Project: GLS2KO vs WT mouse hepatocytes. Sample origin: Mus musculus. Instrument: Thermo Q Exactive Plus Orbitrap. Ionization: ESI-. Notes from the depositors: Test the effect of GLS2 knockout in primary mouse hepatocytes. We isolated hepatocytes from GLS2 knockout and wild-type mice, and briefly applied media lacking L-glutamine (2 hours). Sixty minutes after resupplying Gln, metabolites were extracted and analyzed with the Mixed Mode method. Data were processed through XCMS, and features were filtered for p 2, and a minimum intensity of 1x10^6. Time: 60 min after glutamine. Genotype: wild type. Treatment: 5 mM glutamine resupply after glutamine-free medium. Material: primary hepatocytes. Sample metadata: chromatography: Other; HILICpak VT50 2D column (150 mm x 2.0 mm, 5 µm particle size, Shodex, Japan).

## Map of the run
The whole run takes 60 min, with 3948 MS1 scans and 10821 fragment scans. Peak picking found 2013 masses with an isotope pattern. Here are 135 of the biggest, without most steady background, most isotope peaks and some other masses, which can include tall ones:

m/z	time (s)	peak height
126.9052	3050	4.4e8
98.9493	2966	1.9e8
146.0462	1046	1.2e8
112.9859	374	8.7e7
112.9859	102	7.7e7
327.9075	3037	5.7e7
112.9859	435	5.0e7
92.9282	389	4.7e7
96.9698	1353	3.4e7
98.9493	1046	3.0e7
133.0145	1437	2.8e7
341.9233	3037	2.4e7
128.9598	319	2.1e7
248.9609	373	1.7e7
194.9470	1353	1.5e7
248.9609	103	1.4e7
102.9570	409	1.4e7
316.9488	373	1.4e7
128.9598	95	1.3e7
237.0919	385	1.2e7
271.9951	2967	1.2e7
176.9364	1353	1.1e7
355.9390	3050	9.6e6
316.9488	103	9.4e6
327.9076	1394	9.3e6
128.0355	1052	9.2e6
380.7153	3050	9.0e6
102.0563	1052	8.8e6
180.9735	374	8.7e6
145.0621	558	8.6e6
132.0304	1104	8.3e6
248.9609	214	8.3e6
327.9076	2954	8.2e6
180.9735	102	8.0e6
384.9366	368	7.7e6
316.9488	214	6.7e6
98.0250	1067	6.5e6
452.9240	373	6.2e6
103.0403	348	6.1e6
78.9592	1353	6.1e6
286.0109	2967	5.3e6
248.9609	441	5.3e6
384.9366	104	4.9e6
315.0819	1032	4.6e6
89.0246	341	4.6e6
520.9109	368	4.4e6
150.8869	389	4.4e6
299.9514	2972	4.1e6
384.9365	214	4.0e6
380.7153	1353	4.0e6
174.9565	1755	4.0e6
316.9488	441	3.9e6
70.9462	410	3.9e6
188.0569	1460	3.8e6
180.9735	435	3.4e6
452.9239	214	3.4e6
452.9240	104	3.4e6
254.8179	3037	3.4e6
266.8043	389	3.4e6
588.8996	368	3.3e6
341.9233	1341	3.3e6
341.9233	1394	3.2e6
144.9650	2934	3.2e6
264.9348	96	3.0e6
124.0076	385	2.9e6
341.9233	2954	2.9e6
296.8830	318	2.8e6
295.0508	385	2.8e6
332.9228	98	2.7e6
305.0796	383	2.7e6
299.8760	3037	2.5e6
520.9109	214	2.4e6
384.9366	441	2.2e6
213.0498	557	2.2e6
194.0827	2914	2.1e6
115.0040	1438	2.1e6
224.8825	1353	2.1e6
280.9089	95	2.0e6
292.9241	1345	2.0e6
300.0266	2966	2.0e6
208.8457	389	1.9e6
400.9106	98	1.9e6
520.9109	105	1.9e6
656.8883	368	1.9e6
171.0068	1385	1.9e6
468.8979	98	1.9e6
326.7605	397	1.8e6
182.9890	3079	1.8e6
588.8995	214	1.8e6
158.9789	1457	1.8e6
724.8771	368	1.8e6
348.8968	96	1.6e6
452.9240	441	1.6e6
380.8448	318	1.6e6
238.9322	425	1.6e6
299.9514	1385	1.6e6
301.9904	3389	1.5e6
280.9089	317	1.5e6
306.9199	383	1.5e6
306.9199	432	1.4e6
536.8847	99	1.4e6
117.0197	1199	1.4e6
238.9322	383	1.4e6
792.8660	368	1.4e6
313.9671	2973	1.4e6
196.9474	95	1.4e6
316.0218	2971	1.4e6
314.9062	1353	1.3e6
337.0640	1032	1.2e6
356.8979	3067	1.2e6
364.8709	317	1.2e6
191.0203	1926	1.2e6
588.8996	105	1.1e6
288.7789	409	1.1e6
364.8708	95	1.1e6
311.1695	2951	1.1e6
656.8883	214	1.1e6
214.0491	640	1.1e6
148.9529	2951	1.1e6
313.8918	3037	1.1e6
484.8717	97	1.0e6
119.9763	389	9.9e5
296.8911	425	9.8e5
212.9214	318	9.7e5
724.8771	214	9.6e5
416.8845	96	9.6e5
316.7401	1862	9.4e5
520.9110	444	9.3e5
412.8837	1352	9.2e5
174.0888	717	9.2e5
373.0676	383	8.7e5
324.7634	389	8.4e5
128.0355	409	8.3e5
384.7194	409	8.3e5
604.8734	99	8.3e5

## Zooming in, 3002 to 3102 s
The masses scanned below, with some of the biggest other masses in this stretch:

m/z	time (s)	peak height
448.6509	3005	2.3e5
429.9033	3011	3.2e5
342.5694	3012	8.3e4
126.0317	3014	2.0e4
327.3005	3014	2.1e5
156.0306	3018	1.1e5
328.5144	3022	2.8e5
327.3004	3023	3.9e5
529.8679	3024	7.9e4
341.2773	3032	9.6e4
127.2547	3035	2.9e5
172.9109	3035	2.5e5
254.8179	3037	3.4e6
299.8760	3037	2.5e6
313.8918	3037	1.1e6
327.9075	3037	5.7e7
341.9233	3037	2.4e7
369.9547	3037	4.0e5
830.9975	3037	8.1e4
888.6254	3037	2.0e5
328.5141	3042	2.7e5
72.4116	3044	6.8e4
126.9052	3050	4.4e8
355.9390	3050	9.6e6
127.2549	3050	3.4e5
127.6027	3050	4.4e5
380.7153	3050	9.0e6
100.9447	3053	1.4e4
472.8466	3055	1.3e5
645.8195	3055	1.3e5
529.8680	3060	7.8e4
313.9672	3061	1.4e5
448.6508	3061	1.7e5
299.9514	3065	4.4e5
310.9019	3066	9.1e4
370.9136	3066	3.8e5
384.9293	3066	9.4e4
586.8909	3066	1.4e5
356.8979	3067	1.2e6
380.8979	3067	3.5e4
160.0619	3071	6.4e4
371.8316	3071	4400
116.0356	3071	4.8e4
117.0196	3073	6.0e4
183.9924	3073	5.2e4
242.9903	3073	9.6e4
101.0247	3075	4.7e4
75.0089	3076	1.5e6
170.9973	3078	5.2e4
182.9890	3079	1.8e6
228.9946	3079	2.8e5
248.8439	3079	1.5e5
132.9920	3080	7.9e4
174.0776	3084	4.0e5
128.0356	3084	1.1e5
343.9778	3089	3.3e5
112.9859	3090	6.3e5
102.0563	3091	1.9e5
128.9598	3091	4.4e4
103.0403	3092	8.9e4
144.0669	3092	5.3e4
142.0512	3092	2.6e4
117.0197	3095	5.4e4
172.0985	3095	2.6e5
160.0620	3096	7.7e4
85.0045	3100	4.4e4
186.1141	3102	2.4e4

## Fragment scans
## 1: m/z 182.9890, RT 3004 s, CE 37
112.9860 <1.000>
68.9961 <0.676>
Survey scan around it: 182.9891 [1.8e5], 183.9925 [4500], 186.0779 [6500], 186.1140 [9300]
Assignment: Ion formula C3HF6O2-; adduct and structure open. (p = 0.99).
Peaks: 68.9961 CF3- | 112.9860 C2F3O2- loss of CHF3

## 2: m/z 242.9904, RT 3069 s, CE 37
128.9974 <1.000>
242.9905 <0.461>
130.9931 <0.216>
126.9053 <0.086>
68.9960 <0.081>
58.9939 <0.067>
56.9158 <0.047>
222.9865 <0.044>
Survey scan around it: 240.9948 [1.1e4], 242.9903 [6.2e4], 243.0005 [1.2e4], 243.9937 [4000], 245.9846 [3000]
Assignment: Tentative composition C5H2F7O3-. Much of the strong signal is not assigned to this ion.

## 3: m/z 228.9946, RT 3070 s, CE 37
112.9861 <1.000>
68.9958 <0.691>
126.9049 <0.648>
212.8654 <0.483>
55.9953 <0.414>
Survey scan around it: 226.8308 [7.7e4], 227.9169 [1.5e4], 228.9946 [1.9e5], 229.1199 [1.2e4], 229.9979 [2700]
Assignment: Tentative composition C4H3F6O4-. (p = 0.90).
Peaks: 68.9958 CF3- | 112.9861 C2F3O2-

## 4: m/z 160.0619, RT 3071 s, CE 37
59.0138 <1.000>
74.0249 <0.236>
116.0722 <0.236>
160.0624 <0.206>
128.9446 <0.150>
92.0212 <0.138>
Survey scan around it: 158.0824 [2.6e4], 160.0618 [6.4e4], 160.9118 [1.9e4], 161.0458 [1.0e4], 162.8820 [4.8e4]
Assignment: Ion C6H10NO4-, likely [M-H]- of C6H11NO4; structure open. (p = 0.96).
Peaks: 59.0138 C2H3O2- | 74.0249 C2H4NO2- loss of C4H6O2 | 116.0722 C5H10NO2- loss of CO2 | 160.0624 C6H10NO4- (precursor)

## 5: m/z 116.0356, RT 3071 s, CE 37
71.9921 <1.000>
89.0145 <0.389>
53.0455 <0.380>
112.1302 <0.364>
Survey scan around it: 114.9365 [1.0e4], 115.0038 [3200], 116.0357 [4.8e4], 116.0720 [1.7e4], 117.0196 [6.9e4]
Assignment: Tentative composition C4H6NO3-. Much of the strong signal is not assigned to this ion.

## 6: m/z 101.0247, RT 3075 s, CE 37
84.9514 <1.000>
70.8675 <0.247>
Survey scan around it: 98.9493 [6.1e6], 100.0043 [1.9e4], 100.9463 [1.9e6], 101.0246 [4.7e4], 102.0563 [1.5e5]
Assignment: Tentative composition C4H5O3-. Another ion of the same compound would help confirm this. The spectrum may be mixed.

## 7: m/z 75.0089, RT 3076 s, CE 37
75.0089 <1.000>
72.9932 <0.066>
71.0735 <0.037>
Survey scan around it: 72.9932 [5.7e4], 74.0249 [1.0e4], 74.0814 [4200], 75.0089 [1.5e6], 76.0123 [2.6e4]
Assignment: Ion formula C2H3O3-; adduct and structure open.

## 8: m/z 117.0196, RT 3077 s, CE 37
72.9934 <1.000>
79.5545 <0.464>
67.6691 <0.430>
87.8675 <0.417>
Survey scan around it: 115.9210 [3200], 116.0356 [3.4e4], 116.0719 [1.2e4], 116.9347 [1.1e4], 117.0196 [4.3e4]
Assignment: Ion formula C4H5O4-; adduct and structure open. This scan alone may not settle the call. Much of the strong signal is not assigned to this ion.

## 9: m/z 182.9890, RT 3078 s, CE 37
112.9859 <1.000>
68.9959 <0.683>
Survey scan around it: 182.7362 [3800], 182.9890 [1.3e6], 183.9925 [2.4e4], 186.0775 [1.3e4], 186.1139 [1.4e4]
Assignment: Ion formula C3HF6O2-; adduct and structure open. (p = 0.99). Likely class: Organooxygen compounds.
Peaks: 68.9959 CF3- | 112.9859 C2F3O2- loss of CHF3

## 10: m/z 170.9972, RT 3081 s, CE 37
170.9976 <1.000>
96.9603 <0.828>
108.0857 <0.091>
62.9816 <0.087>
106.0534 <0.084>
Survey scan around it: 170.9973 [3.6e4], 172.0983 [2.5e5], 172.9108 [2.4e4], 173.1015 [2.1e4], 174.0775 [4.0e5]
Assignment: Ion formula C3H7O6S-; adduct and structure open. (p = 0.93).
Peaks: 96.9603 HO4S- loss of C3H6O2 | 170.9976 C3H7O6S- (precursor)

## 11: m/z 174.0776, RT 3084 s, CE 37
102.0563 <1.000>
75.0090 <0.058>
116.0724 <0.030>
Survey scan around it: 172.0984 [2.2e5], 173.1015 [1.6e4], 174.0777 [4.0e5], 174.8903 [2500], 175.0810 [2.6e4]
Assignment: Ion C7H12NO4-, likely [M-H]- of C7H13NO4; structure open. (p = 0.98). Likely class: Carboxylic acids and derivatives.
Peaks: 75.0090 C2H3O3- loss of C5H9NO | 102.0563 C4H8NO2- loss of C3H4O2

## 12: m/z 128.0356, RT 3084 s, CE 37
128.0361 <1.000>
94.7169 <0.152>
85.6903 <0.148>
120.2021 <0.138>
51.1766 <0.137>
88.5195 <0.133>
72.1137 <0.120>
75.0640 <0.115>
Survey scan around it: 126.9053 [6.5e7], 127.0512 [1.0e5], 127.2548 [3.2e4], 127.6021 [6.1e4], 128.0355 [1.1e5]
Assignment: Tentative composition C5H6NO3-. This scan alone may not settle the call.

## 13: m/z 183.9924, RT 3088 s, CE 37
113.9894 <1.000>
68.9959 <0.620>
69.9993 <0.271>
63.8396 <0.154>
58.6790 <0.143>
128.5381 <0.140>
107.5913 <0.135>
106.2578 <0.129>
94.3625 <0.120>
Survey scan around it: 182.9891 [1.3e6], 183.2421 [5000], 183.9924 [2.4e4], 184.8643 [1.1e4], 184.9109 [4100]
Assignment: Ion formula C3HF6O2-; adduct and structure open. What was isolated is the M+1 isotope of that ion.

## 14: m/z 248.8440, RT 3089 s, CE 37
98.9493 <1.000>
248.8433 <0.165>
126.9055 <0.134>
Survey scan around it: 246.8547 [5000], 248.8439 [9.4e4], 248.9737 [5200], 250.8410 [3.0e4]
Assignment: Likely inorganic or metal-containing ion. (p = 0.65)

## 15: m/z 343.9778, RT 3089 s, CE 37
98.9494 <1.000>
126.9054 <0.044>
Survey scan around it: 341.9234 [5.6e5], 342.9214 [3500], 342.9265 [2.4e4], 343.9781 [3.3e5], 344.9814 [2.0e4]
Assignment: Likely inorganic or metal-containing ion. (p = 0.65)

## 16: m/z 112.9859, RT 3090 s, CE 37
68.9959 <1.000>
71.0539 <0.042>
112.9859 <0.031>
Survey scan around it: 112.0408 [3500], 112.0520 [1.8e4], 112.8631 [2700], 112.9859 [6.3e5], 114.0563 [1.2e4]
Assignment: Tentatively Trifluoroacetic acid, O=C(O)C(F)(F)F (C2HF3O2, [M-H]-). (p = 0.54).
Ranked candidates for C2HF3O2 [M-H]-: 54% Trifluoroacetic acid, O=C(O)C(F)(F)F | 10% 2,2-difluoro-2-hydroxyacetyl fluoride, O=C(F)C(O)(F)F | 4% 3,3,4-trifluorodioxetane, FC1OOC1(F)F | 32% other
Peaks: 68.9959 CF3- loss of CO2 | 112.9859 C2F3O2- (precursor)

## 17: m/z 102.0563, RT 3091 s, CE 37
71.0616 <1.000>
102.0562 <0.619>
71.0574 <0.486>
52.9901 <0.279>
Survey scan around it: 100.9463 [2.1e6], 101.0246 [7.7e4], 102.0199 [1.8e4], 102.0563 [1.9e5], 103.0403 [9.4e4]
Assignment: Ion formula C4H8NO2-; adduct and structure open. Much of the strong signal is not assigned to this ion.

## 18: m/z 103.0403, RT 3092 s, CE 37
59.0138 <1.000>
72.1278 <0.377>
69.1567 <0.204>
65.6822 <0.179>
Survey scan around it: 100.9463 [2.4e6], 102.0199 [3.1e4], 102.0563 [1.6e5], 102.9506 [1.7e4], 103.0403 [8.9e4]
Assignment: Ion formula C4H7O3-; adduct and structure open. This scan alone may not settle the call. (p = 0.98).
Peaks: 59.0138 C2H3O2- loss of C2H4O

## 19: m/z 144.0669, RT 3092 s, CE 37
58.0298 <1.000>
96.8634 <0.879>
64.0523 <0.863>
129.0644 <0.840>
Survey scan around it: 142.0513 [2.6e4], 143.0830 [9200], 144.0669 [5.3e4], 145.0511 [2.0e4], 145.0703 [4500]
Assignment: Ion C6H10NO3-, likely [M-H]- of C6H11NO3; structure open.

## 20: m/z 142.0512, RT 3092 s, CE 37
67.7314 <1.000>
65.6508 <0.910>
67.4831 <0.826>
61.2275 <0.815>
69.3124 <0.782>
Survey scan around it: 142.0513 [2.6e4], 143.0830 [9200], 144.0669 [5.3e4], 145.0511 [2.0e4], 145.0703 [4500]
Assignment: Ion formula C6H8NO3-; adduct and structure open. Another ion of the same compound would help confirm this. Much of the strong signal is not assigned to this ion.

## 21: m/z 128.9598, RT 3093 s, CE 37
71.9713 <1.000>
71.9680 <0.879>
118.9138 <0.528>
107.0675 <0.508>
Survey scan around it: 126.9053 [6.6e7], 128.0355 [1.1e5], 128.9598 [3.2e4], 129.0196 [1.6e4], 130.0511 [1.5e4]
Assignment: Likely inorganic or metal-containing ion. (p = 0.65)

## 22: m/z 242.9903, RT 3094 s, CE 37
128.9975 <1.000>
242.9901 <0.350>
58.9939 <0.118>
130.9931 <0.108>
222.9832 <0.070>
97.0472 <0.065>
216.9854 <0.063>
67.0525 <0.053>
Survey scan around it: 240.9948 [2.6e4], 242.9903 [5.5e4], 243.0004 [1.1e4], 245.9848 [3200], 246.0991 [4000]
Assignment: Tentative composition C5H2F7O3-. Much of the strong signal is not assigned to this ion.

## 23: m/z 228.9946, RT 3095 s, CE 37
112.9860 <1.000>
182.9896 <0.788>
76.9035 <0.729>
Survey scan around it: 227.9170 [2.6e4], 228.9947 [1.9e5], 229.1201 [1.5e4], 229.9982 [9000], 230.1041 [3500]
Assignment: Tentative composition C4H3F6O4-. (p = 0.83).
Peaks: 112.9860 C2F3O2- | 182.9896 C3HF6O2- loss of CH2O2

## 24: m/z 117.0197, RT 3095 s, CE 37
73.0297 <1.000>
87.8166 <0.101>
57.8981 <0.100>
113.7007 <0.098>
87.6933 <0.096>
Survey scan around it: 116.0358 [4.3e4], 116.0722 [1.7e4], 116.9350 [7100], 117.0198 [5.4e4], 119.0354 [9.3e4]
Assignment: Ion C4H5O4-, likely [M-H]- of C4H6O4; structure open. This scan alone may not settle the call. (p = 0.83).
Ranked candidates for C4H6O4 [M-H]-: 32% Succinic acid, O=C(O)CCC(=O)O | 5% CC(O)C(=O)C(=O)O | 5% Methylmalonic acid, CC(C(=O)O)C(=O)O | 58% other
Peaks: 73.0297 C3H5O2- loss of CO2

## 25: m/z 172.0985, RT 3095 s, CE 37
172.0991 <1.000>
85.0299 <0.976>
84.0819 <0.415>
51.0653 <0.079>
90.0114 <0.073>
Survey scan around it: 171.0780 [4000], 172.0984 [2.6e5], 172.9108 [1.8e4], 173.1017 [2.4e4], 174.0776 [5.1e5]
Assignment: Ion C8H14NO3-, likely [M-H]- of C8H15NO3; structure open. (p = 0.83).
Peaks: 84.0819 C5H10N- loss of C3H4O3 | 85.0299 C4H5O2- loss of C4H9NO | 172.0991 C8H14NO3- (precursor)

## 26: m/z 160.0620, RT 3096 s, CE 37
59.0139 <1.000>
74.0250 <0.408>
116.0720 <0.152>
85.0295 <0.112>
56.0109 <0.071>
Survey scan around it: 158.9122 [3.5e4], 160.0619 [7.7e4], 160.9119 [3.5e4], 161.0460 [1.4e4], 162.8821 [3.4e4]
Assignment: Ion formula C6H10NO4-; adduct and structure open. (p = 1.00).
Peaks: 59.0139 C2H3O2- | 74.0250 C2H4NO2- loss of C4H6O2 | 85.0295 C4H5O2- loss of C2H5NO2 | 116.0720 C5H10NO2- loss of CO2

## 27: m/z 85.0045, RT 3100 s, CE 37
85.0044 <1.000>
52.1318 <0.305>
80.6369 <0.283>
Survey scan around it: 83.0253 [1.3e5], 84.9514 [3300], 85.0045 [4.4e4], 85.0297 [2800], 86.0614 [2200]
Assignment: Ion formula C2HN2O2-; adduct and structure open. This scan alone may not settle the call.

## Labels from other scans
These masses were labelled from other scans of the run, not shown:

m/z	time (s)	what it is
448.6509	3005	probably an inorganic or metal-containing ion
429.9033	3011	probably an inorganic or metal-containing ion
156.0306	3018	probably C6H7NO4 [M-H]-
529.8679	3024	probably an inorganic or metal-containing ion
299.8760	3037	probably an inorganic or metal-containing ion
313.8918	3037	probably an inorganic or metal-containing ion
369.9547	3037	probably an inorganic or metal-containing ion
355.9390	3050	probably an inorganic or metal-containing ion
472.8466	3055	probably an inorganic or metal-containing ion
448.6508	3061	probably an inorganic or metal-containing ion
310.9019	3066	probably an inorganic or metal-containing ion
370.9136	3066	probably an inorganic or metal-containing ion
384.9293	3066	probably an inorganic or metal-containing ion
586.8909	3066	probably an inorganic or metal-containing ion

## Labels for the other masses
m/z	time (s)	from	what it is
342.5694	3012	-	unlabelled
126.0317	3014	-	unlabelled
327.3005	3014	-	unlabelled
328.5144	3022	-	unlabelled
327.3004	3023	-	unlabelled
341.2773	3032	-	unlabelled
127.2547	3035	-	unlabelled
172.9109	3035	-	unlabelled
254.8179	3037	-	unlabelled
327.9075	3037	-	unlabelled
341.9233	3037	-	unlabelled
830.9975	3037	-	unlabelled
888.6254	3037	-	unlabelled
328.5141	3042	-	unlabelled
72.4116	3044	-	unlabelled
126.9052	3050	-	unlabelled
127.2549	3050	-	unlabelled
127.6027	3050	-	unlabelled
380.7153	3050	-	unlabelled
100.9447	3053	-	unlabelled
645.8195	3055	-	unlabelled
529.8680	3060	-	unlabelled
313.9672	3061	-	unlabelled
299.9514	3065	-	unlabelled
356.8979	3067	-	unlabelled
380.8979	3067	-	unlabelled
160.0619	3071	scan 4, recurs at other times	probably C6H11NO4 [M-H]- (perhaps background, or a peak's tail)
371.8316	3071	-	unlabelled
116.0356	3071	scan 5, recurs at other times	tentatively C4H6NO3- (the spectrum may be mixed) (perhaps background, or a peak's tail)
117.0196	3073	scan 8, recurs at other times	probably C4H5O4- (the spectrum may be mixed) (perhaps background, or a peak's tail)
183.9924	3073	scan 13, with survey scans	probably an isotope peak of 182.9890
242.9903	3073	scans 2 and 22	tentatively C5H2F7O3- (the spectrum may be mixed)
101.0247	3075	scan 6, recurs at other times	tentatively C4H5O3- (the spectrum may be mixed) (perhaps background, or a peak's tail)
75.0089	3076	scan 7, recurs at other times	probably C2H3O3- (perhaps background, or a peak's tail)
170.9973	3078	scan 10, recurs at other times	C3H7O6S- (perhaps background, or a peak's tail)
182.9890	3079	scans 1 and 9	C3HF6O2-
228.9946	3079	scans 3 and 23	tentatively C4H3F6O4-
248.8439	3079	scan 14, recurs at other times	probably an inorganic or metal-containing ion (perhaps background, or a peak's tail)
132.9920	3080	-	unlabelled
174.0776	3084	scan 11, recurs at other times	probably C7H13NO4 [M-H]- (perhaps background, or a peak's tail)
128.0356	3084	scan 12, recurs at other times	tentatively C5H6NO3- (perhaps background, or a peak's tail)
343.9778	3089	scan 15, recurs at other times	probably an inorganic or metal-containing ion (perhaps background, or a peak's tail)
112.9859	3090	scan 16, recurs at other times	tentatively Trifluoroacetic acid, C2HF3O2 [M-H]-, usually a lab contaminant (perhaps background, or a peak's tail)
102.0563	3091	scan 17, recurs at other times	probably C4H8NO2- (the spectrum may be mixed) (perhaps background, or a peak's tail)
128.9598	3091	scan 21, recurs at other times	probably an inorganic or metal-containing ion (perhaps background, or a peak's tail)
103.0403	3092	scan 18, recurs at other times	probably C4H7O3- (perhaps background, or a peak's tail)
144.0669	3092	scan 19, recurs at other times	probably C6H11NO3 [M-H]- (perhaps background, or a peak's tail)
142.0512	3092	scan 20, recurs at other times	probably C6H8NO3- (the spectrum may be mixed) (perhaps background, or a peak's tail)
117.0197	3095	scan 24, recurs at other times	probably C4H6O4 [M-H]- (perhaps background, or a peak's tail)
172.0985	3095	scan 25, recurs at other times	probably C8H15NO3 [M-H]- (perhaps background, or a peak's tail)
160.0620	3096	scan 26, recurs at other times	C6H10NO4- (perhaps background, or a peak's tail)
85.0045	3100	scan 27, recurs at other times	probably C2HN2O2- (perhaps background, or a peak's tail)
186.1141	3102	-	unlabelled